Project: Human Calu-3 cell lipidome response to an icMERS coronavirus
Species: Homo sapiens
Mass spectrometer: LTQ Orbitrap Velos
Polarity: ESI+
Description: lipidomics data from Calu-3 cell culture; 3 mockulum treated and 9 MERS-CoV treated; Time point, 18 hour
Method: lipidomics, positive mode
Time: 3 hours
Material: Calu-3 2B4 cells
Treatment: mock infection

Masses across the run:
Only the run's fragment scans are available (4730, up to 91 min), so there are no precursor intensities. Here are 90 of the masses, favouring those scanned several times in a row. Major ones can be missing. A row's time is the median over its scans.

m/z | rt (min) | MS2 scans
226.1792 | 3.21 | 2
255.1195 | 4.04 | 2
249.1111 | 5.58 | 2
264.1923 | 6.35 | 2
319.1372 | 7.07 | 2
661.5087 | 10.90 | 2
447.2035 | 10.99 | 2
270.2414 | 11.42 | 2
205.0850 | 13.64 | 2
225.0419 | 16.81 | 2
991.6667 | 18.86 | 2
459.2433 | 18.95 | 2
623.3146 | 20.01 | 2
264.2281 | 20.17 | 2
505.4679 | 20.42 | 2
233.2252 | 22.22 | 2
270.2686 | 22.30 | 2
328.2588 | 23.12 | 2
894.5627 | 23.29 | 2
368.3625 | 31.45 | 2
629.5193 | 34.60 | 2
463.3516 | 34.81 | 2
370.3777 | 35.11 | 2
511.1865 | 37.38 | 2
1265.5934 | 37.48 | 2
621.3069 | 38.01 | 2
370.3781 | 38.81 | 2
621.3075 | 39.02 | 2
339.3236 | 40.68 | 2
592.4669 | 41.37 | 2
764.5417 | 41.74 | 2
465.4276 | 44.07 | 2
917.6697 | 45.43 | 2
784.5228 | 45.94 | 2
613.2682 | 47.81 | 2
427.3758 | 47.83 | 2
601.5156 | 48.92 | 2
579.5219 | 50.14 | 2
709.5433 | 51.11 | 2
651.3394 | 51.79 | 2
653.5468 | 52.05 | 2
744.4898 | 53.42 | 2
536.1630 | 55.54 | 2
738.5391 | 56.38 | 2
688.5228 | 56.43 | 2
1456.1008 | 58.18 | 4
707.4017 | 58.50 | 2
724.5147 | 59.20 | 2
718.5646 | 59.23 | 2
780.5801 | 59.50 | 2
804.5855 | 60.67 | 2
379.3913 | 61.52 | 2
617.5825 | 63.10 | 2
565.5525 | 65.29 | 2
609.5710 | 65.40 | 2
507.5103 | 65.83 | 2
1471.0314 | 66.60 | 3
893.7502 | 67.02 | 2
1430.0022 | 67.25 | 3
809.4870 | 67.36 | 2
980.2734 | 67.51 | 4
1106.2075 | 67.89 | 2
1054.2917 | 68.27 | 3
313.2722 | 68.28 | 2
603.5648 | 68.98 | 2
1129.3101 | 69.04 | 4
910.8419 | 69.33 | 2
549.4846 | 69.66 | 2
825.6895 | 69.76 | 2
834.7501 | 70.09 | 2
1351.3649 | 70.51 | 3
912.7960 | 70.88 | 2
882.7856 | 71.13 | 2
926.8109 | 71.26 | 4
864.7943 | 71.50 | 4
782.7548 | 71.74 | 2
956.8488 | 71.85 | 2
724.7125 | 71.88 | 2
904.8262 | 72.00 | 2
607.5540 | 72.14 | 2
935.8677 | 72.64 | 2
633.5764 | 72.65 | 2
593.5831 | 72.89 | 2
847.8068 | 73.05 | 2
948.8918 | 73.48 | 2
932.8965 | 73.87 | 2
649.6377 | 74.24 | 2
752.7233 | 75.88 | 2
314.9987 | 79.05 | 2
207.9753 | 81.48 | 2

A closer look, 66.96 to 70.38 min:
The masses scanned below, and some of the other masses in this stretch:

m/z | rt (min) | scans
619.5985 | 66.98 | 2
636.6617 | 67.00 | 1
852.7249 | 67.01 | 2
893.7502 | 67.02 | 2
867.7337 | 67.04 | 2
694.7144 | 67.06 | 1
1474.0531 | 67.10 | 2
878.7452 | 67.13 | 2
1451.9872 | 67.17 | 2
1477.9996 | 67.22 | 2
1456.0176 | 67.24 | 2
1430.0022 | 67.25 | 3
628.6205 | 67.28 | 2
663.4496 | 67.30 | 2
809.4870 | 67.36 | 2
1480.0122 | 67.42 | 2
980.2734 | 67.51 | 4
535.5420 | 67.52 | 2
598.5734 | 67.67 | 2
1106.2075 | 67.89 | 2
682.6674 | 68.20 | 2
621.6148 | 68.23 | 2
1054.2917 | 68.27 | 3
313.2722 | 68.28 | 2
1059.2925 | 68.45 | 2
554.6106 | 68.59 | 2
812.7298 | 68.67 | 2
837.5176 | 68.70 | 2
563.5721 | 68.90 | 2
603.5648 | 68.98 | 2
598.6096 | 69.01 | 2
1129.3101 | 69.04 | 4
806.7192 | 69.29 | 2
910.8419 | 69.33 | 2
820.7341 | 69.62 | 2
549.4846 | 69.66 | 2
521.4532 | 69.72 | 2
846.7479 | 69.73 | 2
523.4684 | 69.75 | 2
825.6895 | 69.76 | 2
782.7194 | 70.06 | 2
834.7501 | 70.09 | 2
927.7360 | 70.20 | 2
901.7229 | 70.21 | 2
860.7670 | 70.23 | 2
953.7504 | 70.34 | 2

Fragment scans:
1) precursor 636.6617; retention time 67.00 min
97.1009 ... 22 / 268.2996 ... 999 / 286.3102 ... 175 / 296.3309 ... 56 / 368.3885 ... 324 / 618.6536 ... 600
[M+H]+ of C42H85NO2; a weak lead is N-[(2S,3R)-3-hydroxyoctadecan-2-yl]tetracosanamide, CCCCCCCCCCCCCCCCCCCCCCCC(=O)NC(C)C(O)CCCCCCCCCCCCCCC or something close to it. (p = 0.53).
Fragment ions:
  618.6536: C42H84NO+ (loss of H2O)
  368.3885: C24H50NO+
  296.3309: C20H42N+
  286.3102: C18H40NO+
  268.2996: C18H38N+

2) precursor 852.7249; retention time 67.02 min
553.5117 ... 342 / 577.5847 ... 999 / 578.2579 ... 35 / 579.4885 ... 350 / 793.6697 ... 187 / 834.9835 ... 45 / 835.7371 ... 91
Ion formula probably C51H98NO8+. This scan alone may not settle the call.

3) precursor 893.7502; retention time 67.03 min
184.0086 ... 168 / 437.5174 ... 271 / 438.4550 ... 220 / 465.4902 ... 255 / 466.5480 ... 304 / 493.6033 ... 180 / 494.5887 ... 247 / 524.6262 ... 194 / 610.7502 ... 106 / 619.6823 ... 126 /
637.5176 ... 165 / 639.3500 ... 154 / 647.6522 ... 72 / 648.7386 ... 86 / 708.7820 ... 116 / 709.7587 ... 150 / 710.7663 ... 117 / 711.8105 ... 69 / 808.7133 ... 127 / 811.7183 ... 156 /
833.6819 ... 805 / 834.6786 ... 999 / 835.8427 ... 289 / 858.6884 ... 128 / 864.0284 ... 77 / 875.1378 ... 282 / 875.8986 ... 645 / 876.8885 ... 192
Ion formula probably C53H101N2O8+. Another ion of the same compound would help confirm this.

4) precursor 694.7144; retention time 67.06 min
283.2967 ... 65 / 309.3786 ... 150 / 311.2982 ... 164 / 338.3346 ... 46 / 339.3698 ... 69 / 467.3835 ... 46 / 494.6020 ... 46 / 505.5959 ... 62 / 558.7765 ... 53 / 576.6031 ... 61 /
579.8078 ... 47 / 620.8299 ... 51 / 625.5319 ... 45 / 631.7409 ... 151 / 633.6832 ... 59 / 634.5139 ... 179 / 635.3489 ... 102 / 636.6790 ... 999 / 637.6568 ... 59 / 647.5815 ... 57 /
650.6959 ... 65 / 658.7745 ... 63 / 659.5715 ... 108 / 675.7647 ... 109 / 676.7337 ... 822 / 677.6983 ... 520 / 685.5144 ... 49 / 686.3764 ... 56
Likely inorganic or metal-containing ion. (p = 0.65)

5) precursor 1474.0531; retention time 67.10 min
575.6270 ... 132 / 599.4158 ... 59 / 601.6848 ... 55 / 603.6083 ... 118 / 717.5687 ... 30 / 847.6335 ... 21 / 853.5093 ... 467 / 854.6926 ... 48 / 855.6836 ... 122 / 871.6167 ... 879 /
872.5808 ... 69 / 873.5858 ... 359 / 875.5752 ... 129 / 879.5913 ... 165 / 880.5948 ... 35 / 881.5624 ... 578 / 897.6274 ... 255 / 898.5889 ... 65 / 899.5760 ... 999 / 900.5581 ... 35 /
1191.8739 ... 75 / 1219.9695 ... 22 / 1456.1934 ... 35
Ion formula probably C81H152NO17P2+. The selected precursor is its M+1 isotope peak.

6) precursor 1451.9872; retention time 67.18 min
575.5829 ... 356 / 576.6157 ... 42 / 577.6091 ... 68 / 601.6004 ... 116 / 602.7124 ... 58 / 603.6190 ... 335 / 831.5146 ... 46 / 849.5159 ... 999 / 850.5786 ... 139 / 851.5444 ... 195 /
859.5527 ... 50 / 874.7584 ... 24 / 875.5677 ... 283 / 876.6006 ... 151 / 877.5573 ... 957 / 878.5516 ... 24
Ion formula probably C79H146NaO17P2+. This scan alone may not settle the call. Much of the strong signal is not assigned to this ion.

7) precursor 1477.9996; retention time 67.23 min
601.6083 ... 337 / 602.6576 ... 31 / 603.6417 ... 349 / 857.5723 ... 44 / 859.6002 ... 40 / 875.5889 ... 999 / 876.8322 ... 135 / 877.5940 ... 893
Ion formula probably C81H148NaO17P2+. This scan alone may not settle the call. Much of the strong signal is not assigned to this ion.

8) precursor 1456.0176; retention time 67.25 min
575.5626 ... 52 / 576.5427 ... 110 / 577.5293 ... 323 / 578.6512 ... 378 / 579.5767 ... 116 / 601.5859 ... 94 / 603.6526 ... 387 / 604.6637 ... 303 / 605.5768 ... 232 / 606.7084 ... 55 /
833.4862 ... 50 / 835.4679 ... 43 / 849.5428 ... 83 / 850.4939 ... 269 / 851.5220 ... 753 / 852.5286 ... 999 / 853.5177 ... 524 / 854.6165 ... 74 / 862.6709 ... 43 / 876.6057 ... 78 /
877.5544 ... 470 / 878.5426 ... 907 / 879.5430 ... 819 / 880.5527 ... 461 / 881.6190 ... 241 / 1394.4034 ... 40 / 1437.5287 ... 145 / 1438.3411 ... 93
Ion formula probably C81H149O17P2+. Another ion of the same compound would help confirm this. Much of the strong signal is not assigned to this ion.

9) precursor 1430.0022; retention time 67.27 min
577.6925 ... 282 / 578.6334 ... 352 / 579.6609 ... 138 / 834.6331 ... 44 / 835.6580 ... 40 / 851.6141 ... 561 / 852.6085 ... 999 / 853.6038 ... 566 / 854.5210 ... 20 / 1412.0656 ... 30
Ion formula probably C79H147O17P2+. Another ion of the same compound would help confirm this. Much of the strong signal is not assigned to this ion.

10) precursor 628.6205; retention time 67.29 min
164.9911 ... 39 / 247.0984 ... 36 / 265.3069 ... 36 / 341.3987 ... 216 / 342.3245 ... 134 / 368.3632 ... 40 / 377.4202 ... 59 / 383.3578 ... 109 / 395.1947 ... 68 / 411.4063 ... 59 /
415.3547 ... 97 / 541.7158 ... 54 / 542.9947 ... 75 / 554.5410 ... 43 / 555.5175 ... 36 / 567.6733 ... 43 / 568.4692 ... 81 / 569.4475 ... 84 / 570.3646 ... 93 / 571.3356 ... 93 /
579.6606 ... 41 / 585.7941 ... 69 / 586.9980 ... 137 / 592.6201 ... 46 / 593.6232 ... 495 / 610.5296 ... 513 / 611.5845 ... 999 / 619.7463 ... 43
Ion formula probably C39H82NO4+.

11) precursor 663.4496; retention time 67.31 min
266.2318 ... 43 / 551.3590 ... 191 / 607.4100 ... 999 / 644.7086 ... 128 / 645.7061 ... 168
Composition C42H64O4P+; not identified further. This scan alone may not settle the call.

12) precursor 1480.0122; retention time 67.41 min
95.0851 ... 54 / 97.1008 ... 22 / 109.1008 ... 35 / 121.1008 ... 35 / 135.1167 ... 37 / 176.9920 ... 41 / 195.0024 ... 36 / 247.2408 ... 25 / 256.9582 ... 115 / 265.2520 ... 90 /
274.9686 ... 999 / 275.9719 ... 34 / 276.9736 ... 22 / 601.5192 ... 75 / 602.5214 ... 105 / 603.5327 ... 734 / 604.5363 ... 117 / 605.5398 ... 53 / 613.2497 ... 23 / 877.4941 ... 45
Ion C81H150NaO17P2+, likely [M+Na]+ of C81H150O17P2; structure open. (p = 0.74). Likely class: Glycerophospholipids.
Fragment ions:
  274.9686: C3H10NaO9P2+
  265.2520: C18H33O+
  256.9582: C3H8NaO8P2+
  176.9920: C3H7NaO5P+
  95.0851: C7H11+

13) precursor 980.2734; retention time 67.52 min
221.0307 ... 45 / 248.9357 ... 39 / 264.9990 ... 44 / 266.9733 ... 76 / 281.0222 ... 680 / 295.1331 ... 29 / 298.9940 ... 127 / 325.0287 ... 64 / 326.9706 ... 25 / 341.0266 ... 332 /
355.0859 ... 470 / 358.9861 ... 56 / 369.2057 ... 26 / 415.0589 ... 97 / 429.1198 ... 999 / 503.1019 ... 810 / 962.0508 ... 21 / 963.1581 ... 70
Likely siloxane background ion. This scan alone may not settle the call. (p = 0.93)

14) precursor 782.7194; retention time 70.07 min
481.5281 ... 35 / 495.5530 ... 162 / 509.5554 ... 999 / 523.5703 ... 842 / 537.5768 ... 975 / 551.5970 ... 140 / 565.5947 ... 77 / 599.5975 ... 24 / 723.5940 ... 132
Ion formula probably C48H96NO6+.

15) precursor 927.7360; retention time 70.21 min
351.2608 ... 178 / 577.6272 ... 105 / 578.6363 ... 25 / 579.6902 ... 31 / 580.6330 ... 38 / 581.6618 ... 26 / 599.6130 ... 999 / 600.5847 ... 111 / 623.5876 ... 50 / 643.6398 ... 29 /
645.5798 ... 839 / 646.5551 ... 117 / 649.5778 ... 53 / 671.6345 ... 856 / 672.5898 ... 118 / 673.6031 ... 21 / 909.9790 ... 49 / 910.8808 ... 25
Ion formula probably C59H100NaO6+.
Fragment ions:
  671.6345: C45H83O3+
  649.5778: C41H77O5+
  646.5551: C41H74O5+•
  600.5847: C41H76O2+•
  599.6130: C42H79O+
  577.6272: C40H81O+

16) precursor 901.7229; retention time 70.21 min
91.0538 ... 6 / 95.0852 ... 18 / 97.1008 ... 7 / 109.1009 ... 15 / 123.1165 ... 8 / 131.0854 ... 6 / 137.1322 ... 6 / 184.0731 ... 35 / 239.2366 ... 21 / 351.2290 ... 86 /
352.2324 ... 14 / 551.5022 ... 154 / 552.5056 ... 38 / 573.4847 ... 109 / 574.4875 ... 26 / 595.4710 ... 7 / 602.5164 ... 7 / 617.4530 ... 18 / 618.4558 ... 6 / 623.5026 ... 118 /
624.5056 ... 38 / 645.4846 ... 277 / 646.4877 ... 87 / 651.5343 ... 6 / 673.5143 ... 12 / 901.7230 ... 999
Ion formula probably C57H98NaO6+.
Fragment ions:
  901.7230: precursor
  673.5143: C43H70NaO4+
  645.4846: C41H66NaO4+
  617.4530: C39H62NaO4+
  351.2290: C22H32NaO2+
  239.2366: C16H31O+
  109.1009: C8H13+
  95.0852: C7H11+

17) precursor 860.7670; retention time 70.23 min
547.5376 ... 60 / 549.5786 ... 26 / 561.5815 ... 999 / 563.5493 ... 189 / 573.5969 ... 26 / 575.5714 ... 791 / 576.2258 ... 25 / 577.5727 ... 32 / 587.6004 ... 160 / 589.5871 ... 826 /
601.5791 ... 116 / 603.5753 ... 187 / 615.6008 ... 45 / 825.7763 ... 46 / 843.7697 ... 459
Ion formula probably C54H102NO6+. This scan alone may not settle the call.

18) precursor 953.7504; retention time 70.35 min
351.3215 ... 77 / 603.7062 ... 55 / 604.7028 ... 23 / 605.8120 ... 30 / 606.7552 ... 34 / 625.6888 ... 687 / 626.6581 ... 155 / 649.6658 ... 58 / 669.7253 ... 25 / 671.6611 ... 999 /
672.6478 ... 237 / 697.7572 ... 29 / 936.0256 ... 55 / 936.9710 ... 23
Composition C61H102NaO6+; not identified further. This scan alone may not settle the call.

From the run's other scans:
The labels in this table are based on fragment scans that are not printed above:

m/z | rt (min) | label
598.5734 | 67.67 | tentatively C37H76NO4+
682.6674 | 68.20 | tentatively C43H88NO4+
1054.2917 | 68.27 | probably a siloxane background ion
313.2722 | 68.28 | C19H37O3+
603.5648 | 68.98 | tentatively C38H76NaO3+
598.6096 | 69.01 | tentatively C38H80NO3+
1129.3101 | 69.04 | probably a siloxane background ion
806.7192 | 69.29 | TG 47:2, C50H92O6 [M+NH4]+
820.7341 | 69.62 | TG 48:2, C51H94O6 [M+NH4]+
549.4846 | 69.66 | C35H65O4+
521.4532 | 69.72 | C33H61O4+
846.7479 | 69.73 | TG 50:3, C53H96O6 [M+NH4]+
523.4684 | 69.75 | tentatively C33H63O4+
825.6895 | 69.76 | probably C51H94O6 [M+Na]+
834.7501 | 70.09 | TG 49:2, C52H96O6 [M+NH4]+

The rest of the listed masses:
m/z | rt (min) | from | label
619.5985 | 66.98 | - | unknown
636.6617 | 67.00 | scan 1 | tentatively N-[(2S,3R)-3-hydroxyoctadecan-2-yl]tetracosanamide or an isomer, C42H85NO2 [M+H]+
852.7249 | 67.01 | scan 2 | tentatively C51H98NO8+
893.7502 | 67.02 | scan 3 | tentatively C53H101N2O8+
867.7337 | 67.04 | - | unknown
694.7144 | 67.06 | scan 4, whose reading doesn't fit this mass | unknown
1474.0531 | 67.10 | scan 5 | perhaps an isotope peak of C81H152NO17P2+
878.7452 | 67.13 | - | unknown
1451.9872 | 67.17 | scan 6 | tentatively C79H146NaO17P2+ (the spectrum may be mixed)
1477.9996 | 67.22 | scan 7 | tentatively C81H148NaO17P2+ (the spectrum may be mixed)
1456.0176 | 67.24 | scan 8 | tentatively C81H149O17P2+ (the spectrum may be mixed)
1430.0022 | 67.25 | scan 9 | tentatively C79H147O17P2+ (the spectrum may be mixed)
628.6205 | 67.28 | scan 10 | tentatively C39H82NO4+
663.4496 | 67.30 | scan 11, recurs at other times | probably C42H64O4P+ (perhaps background, or a peak's tail)
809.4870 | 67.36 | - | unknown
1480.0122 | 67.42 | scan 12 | probably C81H150O17P2 [M+Na]+
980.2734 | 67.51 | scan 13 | probably a siloxane background ion
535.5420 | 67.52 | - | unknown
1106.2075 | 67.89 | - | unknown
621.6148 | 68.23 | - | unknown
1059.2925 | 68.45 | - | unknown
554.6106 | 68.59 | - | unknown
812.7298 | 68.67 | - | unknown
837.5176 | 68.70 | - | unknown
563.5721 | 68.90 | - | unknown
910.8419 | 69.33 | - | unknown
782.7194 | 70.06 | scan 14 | tentatively C48H96NO6+
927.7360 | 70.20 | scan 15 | tentatively C59H100NaO6+
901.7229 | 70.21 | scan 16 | tentatively C57H98NaO6+
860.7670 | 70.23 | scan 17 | tentatively C54H102NO6+
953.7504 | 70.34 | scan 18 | probably C61H102NaO6+